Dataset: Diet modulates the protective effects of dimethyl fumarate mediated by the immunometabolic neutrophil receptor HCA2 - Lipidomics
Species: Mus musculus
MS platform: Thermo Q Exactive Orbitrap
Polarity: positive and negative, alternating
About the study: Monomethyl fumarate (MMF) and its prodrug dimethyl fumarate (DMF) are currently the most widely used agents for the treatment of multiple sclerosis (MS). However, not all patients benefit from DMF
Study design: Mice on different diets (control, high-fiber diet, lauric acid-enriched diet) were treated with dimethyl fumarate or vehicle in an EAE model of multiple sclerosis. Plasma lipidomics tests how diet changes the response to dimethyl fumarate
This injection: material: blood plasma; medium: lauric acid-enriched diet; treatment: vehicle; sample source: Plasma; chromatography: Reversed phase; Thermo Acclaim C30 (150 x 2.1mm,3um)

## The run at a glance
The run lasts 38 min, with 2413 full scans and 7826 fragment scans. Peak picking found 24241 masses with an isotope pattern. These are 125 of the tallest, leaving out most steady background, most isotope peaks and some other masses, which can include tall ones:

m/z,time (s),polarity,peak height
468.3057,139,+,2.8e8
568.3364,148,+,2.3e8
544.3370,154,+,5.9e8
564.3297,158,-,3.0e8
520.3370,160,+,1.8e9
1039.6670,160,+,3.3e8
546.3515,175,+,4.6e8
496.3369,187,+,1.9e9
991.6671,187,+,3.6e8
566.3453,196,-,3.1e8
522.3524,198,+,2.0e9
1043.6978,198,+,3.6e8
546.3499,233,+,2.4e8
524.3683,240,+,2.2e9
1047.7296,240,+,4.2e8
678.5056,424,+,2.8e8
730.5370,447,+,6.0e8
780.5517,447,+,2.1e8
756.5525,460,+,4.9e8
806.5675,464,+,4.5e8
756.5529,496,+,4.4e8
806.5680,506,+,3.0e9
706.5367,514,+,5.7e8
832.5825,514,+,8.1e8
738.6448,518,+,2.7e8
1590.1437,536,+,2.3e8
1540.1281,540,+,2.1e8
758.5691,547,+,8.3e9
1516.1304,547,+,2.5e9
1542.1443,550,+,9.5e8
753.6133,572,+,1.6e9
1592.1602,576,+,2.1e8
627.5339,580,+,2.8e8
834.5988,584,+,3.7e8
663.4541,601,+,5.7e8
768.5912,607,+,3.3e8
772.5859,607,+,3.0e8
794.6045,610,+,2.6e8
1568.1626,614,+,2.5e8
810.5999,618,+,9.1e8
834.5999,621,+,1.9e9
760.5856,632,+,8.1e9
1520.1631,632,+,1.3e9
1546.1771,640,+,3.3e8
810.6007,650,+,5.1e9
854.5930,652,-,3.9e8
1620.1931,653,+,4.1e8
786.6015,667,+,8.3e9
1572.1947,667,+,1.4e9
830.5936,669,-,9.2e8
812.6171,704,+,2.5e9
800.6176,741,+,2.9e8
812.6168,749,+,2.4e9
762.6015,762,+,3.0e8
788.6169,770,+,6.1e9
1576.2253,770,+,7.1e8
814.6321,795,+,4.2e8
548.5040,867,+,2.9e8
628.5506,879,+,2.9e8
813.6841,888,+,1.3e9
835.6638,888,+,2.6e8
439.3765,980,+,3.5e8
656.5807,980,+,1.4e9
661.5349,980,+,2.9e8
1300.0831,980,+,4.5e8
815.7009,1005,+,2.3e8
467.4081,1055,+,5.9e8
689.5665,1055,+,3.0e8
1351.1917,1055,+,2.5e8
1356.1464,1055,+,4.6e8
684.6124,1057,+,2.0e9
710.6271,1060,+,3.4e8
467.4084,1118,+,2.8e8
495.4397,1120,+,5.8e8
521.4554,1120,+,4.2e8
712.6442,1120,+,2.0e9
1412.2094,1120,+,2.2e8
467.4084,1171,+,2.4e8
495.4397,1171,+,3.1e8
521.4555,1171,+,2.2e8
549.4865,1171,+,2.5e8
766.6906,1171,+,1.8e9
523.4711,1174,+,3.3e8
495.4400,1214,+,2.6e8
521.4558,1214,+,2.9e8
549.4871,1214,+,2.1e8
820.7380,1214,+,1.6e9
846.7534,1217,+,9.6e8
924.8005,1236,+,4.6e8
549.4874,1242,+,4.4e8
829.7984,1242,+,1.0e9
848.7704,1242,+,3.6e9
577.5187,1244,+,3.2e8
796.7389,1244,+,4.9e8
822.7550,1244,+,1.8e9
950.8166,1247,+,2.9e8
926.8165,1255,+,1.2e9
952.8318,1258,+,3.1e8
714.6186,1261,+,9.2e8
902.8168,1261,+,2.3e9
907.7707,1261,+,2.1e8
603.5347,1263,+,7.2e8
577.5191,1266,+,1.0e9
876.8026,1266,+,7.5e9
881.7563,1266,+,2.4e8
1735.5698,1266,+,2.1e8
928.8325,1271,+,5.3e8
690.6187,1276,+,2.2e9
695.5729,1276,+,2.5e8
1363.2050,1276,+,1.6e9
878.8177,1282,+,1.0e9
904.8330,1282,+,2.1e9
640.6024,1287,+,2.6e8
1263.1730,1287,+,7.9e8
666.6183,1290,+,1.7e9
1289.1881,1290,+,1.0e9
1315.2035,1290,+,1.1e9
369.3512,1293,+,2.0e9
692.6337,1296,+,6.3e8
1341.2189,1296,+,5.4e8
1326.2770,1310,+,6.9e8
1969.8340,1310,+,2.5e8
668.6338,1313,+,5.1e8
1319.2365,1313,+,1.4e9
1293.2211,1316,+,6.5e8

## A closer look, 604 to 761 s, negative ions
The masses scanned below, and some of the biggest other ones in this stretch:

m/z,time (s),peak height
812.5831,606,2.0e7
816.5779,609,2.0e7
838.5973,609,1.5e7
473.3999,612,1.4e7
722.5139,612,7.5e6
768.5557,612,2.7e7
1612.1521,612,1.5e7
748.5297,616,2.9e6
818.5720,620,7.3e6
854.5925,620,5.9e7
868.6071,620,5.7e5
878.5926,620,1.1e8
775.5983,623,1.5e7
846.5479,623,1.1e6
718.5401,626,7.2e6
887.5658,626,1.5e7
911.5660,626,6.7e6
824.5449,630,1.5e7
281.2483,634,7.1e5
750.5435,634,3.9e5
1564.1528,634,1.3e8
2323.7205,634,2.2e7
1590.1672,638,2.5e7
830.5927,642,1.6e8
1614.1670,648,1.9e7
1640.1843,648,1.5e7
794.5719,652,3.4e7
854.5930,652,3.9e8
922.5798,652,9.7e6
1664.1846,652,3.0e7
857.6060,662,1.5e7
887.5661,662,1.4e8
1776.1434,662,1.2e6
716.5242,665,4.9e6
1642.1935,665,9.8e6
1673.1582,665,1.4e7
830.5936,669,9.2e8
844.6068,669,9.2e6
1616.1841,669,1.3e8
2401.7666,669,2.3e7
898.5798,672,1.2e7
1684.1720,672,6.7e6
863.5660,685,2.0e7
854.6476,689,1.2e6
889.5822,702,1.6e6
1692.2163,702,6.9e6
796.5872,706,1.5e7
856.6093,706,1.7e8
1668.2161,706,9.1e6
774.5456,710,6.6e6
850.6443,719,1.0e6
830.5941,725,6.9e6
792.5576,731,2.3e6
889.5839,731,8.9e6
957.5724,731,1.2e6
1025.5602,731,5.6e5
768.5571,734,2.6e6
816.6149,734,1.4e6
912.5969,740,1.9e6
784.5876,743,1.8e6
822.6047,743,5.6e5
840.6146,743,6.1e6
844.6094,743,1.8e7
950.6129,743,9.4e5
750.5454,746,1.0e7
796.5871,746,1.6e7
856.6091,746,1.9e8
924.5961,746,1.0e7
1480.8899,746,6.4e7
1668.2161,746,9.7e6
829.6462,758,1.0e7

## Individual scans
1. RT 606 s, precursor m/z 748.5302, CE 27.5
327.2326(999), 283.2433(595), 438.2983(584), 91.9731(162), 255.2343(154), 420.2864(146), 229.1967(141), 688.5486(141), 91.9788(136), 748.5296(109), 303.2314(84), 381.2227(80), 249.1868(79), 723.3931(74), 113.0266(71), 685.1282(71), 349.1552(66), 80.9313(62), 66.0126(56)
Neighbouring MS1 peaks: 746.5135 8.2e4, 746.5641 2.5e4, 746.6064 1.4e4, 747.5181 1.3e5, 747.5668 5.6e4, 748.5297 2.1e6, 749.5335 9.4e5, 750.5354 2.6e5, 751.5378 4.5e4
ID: Ion C43H75NO7P-, likely [M-H]- of C43H76NO7P; structure open. Confidence 0.97.
Annotated peaks: 748.5296 C43H75NO7P- (precursor) | 438.2983 C21H45NO6P- | 420.2864 C21H43NO5P- | 303.2314 C20H31O2- | 283.2433 C21H31- | 255.2343 C16H31O2- | 249.1868 C16H25O2- | 229.1967 C17H25-

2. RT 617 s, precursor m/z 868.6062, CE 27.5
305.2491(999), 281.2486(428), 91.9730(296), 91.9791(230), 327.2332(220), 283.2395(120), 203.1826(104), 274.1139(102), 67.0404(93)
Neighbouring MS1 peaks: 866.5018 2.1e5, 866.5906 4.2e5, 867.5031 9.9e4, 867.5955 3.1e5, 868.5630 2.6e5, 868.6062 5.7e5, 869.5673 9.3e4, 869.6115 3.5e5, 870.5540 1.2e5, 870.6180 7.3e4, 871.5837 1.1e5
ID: Ion C48H87NO10P-, likely [M+HCOO]- of C47H86NO8P; structure open. Confidence 0.72. Class: Glycerophospholipids.
Annotated peaks: 305.2491 C20H33O2- | 281.2486 C18H33O2- | 203.1826 C15H23-

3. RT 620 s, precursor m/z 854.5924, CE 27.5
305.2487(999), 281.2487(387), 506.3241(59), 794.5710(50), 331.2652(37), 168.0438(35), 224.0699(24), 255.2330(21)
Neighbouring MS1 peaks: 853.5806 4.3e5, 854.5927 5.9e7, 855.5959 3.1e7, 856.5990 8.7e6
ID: [M+HCOO]- of PC 18:1_20:3, C46H84NO8P (rule-based lipid annotation).
Annotated peaks: 794.5710 C45H81NO8P- (C2H4O2 lost) | 506.3241 C25H49NO7P- | 305.2487 C20H33O2- | 281.2487 C18H33O2-

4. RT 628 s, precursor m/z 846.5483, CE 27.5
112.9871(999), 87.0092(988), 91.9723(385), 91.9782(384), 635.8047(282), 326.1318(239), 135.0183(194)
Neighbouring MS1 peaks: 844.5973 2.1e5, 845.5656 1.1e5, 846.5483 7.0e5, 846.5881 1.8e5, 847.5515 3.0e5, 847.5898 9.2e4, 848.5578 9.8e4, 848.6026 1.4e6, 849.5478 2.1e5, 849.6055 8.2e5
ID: Tentative composition C44H81NO12P-. This ion alone may not settle the call. Confidence 0.61.
Annotated peaks: 112.9871 C4HO4- | 87.0092 C3H3O3-

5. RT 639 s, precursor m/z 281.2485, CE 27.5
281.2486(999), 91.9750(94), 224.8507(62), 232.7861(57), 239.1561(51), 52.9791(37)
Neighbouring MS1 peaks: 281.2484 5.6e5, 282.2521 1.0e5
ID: Tentative composition C18H33O2-. Possibly formed in the source.

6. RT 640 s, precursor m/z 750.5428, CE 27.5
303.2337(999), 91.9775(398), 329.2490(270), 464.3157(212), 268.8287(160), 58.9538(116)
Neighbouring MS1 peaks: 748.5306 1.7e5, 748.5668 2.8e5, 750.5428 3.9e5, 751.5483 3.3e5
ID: Ion C43H77NO7P-, likely [M-H]- of C43H78NO7P; structure open. Confidence 0.81. Class: Glycerophospholipids.
Annotated peaks: 464.3157 C23H47NO6P- | 329.2490 C22H33O2- | 303.2337 C20H31O2-

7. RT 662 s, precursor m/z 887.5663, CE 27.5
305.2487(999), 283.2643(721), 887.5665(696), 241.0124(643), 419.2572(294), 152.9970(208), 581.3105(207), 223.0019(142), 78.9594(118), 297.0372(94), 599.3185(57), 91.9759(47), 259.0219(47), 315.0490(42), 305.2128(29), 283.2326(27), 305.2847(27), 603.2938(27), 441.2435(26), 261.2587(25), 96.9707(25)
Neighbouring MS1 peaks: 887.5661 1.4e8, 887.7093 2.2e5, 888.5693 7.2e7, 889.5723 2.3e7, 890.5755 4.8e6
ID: [M-H]- of PI 18:0_20:3, C47H85O13P (rule-based lipid annotation). Chain lengths come from the fragments; sn-positions and double-bond positions are open.
Annotated peaks: 887.5665 C47H84O13P- (precursor) | 599.3185 C27H52O12P- | 581.3105 C27H50O11P- | 315.0490 C9H16O10P- | 305.2487 C20H33O2- | 283.2643 C18H35O2- | 241.0124 C6H10O8P- | 223.0019 C6H8O7P- | 152.9970 C3H6O5P- | 78.9594 O3P-

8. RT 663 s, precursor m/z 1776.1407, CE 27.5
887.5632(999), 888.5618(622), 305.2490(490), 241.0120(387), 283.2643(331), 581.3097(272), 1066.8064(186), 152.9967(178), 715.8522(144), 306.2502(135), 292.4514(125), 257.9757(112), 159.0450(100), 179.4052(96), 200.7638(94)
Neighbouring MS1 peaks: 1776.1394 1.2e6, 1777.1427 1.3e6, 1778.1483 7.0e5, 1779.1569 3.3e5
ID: Appears at about the same time as scan 7, and together they fit one molecule, C47H85O13P, as [M-H]- there and [2M-H]- here. That would make the ion C94H169O26P2-.

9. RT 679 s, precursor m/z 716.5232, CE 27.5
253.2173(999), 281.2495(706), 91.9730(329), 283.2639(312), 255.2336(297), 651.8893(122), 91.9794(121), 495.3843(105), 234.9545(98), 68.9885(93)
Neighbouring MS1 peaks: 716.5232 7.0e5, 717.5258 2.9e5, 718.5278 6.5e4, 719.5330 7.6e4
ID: Ion C39H75NO8P-, likely [M-H]- of C39H76NO8P; structure open. Confidence 0.96. Class: Glycerophospholipids.
Annotated peaks: 495.3843 C26H56O6P- | 283.2639 C18H35O2- | 281.2495 C18H33O2- | 255.2336 C16H31O2- | 253.2173 C16H29O2-

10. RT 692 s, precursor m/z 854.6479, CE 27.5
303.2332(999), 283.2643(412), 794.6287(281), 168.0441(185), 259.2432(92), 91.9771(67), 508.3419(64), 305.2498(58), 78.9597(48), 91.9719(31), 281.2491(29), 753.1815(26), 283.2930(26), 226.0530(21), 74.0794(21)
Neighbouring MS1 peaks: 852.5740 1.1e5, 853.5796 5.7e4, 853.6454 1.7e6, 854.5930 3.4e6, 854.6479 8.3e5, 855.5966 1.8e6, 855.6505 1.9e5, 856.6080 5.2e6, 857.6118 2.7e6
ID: Probably SM 42:4;O2, C47H89N2O6P, as [M+HCOO]-. The selected precursor is its M+1 isotope peak. Confidence 0.81. The spectrum may be mixed.

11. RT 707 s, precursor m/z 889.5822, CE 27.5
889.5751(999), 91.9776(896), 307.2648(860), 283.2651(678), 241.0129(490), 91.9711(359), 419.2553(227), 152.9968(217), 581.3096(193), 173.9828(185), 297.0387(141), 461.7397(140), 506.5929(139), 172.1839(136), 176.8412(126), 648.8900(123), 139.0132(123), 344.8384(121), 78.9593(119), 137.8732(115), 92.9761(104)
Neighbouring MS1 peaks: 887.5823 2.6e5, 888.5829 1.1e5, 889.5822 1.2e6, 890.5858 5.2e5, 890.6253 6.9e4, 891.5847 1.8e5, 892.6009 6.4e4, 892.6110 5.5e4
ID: PI 18:0_20:2, C47H87O13P, [M-H]-; phosphatidylinositol by its class-specific fragments.
Annotated peaks: 889.5751 C47H86O13P- (precursor) | 581.3096 C27H50O11P- | 307.2648 C20H35O2- | 297.0387 C9H14O9P- | 283.2651 C18H35O2- | 241.0129 C6H10O8P- | 152.9968 C3H6O5P- | 78.9593 O3P-

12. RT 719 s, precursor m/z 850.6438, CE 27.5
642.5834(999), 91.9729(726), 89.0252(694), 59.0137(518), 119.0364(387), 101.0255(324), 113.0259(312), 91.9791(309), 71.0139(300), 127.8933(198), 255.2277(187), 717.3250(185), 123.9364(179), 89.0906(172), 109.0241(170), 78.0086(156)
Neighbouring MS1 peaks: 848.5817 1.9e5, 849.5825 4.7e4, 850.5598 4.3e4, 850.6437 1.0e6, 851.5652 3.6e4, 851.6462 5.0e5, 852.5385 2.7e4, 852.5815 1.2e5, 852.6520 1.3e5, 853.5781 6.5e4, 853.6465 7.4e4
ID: By mass alone: 113.0259 C5H5O3-, 89.0252 C3H5O3-, 71.0139 C3H3O2-, 59.0137 C2H3O2-. Possible markers: 113.0259 (hexuronic acid or hexose fragment), 89.0252 (lactate).

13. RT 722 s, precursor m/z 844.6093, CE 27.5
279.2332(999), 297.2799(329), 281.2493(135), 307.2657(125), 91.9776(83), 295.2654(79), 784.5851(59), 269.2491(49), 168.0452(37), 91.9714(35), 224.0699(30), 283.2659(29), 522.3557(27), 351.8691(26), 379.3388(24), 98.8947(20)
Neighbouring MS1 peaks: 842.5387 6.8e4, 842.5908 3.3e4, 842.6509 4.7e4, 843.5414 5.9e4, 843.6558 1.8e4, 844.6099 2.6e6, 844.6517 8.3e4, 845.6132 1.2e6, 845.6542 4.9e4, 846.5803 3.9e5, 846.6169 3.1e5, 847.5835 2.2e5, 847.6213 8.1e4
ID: [M+HCOO]- of PC 18:2_19:0, C45H86NO8P (rule-based lipid annotation).
Annotated peaks: 784.5851 C44H83NO8P- (C2H4O2 lost) | 307.2657 C20H35O2- | 297.2799 C19H37O2- | 295.2654 C19H35O2- | 281.2493 C18H33O2- | 279.2332 C18H31O2- | 269.2491 C17H33O2-

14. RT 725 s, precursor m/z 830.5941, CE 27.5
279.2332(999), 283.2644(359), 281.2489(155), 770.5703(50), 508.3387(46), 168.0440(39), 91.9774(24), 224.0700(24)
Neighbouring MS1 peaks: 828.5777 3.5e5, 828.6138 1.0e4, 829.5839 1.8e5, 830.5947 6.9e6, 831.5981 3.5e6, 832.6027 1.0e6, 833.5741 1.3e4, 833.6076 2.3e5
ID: [M+HCOO]- of PC 36:2, C44H84NO8P (rule-based lipid annotation).
Annotated peaks: 770.5703 C43H81NO8P- (C2H4O2 lost) | 508.3387 C25H51NO7P- | 283.2644 C18H35O2- | 281.2489 C18H33O2- | 279.2332 C18H31O2-

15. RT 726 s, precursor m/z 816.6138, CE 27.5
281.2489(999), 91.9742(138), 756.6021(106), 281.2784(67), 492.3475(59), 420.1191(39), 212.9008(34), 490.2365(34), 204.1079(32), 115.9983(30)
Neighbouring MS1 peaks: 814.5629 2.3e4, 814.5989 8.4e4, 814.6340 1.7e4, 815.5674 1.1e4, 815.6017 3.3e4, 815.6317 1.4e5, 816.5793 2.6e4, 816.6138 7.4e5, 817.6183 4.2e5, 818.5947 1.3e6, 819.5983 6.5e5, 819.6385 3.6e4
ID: Ion C45H87NO9P-, likely [M+HCOO]- of C44H86NO7P; structure open. Confidence 0.95. Class: Glycerophospholipids.
Annotated peaks: 492.3475 C25H51NO6P- | 281.2489 C18H33O2-

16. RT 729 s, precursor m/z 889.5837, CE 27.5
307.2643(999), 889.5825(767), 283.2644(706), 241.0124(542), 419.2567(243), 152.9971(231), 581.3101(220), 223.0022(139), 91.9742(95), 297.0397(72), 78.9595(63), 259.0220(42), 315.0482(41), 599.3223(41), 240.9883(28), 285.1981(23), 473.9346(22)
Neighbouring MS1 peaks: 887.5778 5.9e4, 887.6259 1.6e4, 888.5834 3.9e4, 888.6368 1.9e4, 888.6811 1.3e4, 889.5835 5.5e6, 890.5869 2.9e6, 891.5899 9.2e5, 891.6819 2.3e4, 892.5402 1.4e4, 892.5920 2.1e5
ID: Lipid: PI 18:0_20:2 (C47H87O13P, [M-H]-).
Annotated peaks: 889.5825 C47H86O13P- (precursor) | 599.3223 C27H52O12P- | 581.3101 C27H50O11P- | 419.2567 C21H40O6P- | 307.2643 C20H35O2- | 283.2644 C18H35O2- | 241.0124 C6H10O8P- | 223.0022 C6H8O7P- | 152.9971 C3H6O5P- | 78.9595 O3P-

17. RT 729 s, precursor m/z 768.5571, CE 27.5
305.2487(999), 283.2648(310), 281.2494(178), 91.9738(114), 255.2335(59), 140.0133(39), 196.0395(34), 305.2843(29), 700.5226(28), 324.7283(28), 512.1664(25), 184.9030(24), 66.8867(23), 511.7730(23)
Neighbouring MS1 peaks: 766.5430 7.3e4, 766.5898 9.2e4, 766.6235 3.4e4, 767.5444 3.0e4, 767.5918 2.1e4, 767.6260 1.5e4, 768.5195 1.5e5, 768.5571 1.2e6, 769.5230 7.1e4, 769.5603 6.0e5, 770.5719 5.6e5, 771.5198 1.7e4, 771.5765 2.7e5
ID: Lipid: PE 18:0_20:3 (C43H80NO8P, [M-H]-).
Annotated peaks: 305.2487 C20H33O2- | 283.2648 C18H35O2- | 281.2494 C18H33O2- | 255.2335 C16H31O2-

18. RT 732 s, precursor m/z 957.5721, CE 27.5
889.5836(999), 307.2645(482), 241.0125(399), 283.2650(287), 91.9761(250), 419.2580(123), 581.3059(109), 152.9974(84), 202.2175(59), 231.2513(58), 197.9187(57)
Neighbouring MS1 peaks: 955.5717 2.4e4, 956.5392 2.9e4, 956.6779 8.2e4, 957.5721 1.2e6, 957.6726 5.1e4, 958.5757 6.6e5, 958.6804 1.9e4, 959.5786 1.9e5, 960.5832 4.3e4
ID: Appears at about the same time as scan 16, and the two masses fit one molecule, C47H87O13P, as [M-H]- there and [M-H+HCOONa]- here. From this scan alone: A weak lead: PI 40:5, C49H85O13P, [M+HCOO]-. This scan alone may not settle the call. Confidence 0.66.
Annotated peaks: 307.2645 C20H35O2- | 283.2650 C18H35O2- | 241.0125 C6H10O8P- | 152.9974 C3H6O5P-

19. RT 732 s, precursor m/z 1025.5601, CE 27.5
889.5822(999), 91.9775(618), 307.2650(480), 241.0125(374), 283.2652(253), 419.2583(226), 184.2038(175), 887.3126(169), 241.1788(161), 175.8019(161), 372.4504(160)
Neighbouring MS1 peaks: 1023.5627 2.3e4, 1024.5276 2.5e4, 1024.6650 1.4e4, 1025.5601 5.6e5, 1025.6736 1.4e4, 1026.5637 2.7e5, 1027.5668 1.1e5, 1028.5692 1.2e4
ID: Tentative composition C51H87NaO17P-. This ion alone may not settle the call.

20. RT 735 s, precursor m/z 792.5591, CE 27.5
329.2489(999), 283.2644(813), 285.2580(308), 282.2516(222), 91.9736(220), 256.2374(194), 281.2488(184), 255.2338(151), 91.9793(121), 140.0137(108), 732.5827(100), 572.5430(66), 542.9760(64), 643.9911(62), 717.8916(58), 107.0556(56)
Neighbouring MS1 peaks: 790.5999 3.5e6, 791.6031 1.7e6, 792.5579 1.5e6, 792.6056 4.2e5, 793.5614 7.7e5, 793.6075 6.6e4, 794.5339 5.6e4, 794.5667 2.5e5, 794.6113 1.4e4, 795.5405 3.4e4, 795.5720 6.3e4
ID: PE 18:0_22:5, C45H80NO8P, [M-H]-; phosphatidylethanolamine by its class-specific fragments.
Annotated peaks: 572.5430 C38H70NO2- | 329.2489 C22H33O2- | 285.2580 C21H33- | 283.2644 C18H35O2- | 281.2488 C18H33O2- | 255.2338 C16H31O2-

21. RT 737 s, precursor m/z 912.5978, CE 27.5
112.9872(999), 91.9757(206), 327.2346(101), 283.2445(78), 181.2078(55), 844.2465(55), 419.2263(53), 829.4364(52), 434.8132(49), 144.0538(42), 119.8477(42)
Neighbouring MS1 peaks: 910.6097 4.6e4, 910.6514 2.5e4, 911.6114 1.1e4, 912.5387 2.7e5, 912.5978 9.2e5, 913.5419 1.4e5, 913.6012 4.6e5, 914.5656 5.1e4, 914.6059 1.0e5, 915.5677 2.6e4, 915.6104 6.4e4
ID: This mass peaks at the same time as that of scan 13, and together they fit one molecule, C45H86NO8P, as [M+HCOO]- there and [M+HCOO+HCOONa]- here. The ion is then C47H88NNaO12P-.
Annotated peaks: 327.2346 C22H31O2- | 283.2445 C21H31-

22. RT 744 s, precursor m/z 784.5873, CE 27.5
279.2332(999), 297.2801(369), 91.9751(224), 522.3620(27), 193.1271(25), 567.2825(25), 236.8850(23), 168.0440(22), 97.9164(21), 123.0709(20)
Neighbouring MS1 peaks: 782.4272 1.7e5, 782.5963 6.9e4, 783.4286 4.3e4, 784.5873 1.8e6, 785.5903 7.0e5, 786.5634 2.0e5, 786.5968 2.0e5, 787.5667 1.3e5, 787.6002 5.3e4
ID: Ion C44H83NO8P-, likely [M-H]- of C44H84NO8P; structure open. Confidence 0.86. Class: Glycerophospholipids.
Annotated peaks: 297.2801 C19H37O2- | 279.2332 C18H31O2-

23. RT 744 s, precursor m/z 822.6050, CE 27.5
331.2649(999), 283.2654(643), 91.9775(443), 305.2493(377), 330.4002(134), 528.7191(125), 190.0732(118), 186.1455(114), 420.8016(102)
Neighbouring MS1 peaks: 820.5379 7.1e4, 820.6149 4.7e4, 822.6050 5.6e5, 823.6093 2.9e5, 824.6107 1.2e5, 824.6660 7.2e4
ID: Ion C47H85NO8P-, likely [M-H]- of C47H86NO8P; structure open. Confidence 0.91. Class: Glycerophospholipids.
Candidates for C47H86NO8P [M-H]-, with the chance of each: 19% CCCCCC=CCC=CCC=CCC=CCCCCCC(=O)OC(COC(=O)CCCCCCCCCCCCCCCCC)COP(=O)(O)OCCN(C)C | 10% CCCCCC=CCC=CCC=CCC=CCCCCCC(=O)OCC(COP(=O)(O)OCCN(C)C)OC(=O)CCCCCCCCCCCCCCCCC | 5% CCCCCC=CCC=CCC=CCCCCCCC(=O)OCC(COP(=O)(O)OCCN(C)C)OC(=O)CCCCCCCCCC=CCCCCCCCC | 66% not listed
Annotated peaks: 331.2649 C22H35O2- | 305.2493 C20H33O2- | 283.2654 C18H35O2- | 190.0732 C7H12NO5-

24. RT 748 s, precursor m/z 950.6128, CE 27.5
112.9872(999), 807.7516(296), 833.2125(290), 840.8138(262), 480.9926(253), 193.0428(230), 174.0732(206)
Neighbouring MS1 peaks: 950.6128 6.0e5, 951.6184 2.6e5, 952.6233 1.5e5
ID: A weak lead: PS 44:6, C50H86NO10P, [M+CH3COO]-.

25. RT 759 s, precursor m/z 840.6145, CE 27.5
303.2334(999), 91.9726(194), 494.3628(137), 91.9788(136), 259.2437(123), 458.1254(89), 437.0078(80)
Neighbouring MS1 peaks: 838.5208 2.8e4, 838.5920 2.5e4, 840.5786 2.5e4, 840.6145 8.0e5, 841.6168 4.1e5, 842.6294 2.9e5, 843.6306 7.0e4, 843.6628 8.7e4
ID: Ion C47H87NO9P-, likely [M+HCOO]- of C46H86NO7P; structure open. This scan alone may not settle the call. Confidence 0.91.
Annotated peaks: 494.3628 C25H53NO6P- | 303.2334 C20H31O2- | 259.2437 C19H31-

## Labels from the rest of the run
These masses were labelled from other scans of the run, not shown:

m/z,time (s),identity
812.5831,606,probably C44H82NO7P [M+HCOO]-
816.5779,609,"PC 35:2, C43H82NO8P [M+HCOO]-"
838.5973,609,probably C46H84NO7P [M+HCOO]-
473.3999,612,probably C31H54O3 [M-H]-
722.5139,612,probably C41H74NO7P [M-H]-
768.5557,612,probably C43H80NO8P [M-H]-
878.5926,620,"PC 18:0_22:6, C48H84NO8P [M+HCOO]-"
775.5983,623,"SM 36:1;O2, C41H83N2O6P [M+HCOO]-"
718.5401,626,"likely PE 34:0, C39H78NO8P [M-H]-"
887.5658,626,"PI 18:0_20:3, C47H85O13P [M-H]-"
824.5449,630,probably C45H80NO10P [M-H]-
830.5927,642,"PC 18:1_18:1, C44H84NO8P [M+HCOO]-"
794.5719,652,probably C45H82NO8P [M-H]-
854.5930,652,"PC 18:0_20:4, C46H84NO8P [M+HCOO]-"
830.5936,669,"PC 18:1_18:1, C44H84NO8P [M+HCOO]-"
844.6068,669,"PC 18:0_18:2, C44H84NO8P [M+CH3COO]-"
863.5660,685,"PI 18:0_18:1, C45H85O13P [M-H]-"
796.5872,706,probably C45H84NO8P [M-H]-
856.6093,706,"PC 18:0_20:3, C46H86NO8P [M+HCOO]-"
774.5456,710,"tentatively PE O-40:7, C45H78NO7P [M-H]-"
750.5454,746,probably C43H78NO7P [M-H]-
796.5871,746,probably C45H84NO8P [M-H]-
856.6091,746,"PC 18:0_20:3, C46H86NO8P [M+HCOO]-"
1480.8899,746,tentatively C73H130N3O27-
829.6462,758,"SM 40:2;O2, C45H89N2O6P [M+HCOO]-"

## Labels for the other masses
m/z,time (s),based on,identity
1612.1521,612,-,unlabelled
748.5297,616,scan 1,probably C43H76NO7P [M-H]-
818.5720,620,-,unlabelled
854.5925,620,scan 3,"PC 18:1_20:3, C46H84NO8P [M+HCOO]-"
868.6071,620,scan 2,probably C47H86NO8P [M+HCOO]-
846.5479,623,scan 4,tentatively C44H81NO12P-
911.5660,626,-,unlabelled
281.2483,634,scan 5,tentatively C18H33O2-
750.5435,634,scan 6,probably C43H78NO7P [M-H]-
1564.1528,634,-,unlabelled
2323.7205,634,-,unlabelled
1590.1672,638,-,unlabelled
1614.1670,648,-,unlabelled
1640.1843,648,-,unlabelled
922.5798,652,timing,probably [M+HCOO+HCOONa]- of the molecule that gives 854.5930 (PC 18:0_20:4)
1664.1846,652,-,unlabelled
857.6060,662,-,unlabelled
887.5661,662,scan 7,"PI 18:0_20:3, C47H85O13P [M-H]-"
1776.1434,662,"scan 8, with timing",probably [2M-H]- of the molecule that gives 887.5661 (PI 18:0_20:3)
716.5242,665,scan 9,probably C39H76NO8P [M-H]-
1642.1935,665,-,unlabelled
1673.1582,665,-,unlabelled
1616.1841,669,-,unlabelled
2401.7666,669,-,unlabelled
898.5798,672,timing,probably [M+HCOO+HCOONa]- of the molecule that gives 830.5936 (PC 18:1_18:1)
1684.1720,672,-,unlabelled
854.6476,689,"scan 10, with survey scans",probably an isotope peak of 853.6451
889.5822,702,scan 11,"PI 18:0_20:2, C47H87O13P [M-H]-"
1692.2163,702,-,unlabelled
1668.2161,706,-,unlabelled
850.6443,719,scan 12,unlabelled
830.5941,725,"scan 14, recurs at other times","PC 36:2, C44H84NO8P [M+HCOO]- (perhaps background, or a peak's tail)"
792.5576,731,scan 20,"PE 18:0_22:5, C45H80NO8P [M-H]-"
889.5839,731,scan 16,"PI 18:0_20:2, C47H87O13P [M-H]-"
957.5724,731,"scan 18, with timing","tentatively PI 40:5, C49H85O13P [M+HCOO]-, though it may just be [M-H+HCOONa]- of the molecule that gives 889.5839 (PI 18:0_20:2)"
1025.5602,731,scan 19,tentatively C51H87NaO17P-
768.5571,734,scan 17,"PE 18:0_20:3, C43H80NO8P [M-H]-"
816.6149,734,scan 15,probably C44H86NO7P [M+HCOO]-
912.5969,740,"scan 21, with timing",probably [M+HCOO+HCOONa]- of the molecule that gives 844.6094 (PC 18:2_19:0)
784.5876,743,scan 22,probably C44H84NO8P [M-H]-
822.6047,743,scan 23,probably C47H86NO8P [M-H]-
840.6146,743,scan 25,probably C46H86NO7P [M+HCOO]-
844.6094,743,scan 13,"PC 18:2_19:0, C45H86NO8P [M+HCOO]-"
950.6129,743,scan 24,"tentatively PS 44:6, C50H86NO10P [M+CH3COO]-"
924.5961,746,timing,probably [M+HCOO+HCOONa]- of the molecule that gives 856.6091 (PC 18:0_20:3)
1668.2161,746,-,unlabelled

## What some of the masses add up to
- At 652 s, 2 masses probably come from one molecule, PC 18:0_20:4 (C46H84NO8P): 854.5930 [M+HCOO]- and 922.5798 [M+HCOO+HCOONa]-.
- At 662 s, 2 masses probably come from one molecule, PI 18:0_20:3 (C47H85O13P): 887.5661 [M-H]- and 1776.1434 [2M-H]-.
- At 669 s, 2 masses probably come from one molecule, PC 18:1_18:1 (C44H84NO8P): 830.5936 [M+HCOO]- and 898.5798 [M+HCOO+HCOONa]-.
- At 743 s, 2 masses probably come from one molecule, PC 18:2_19:0 (C45H86NO8P): 844.6094 [M+HCOO]- and 912.5969 [M+HCOO+HCOONa]-.
- At 746 s, 2 masses probably come from one molecule, PC 18:0_20:3 (C46H86NO8P): 856.6091 [M+HCOO]- and 924.5961 [M+HCOO+HCOONa]-.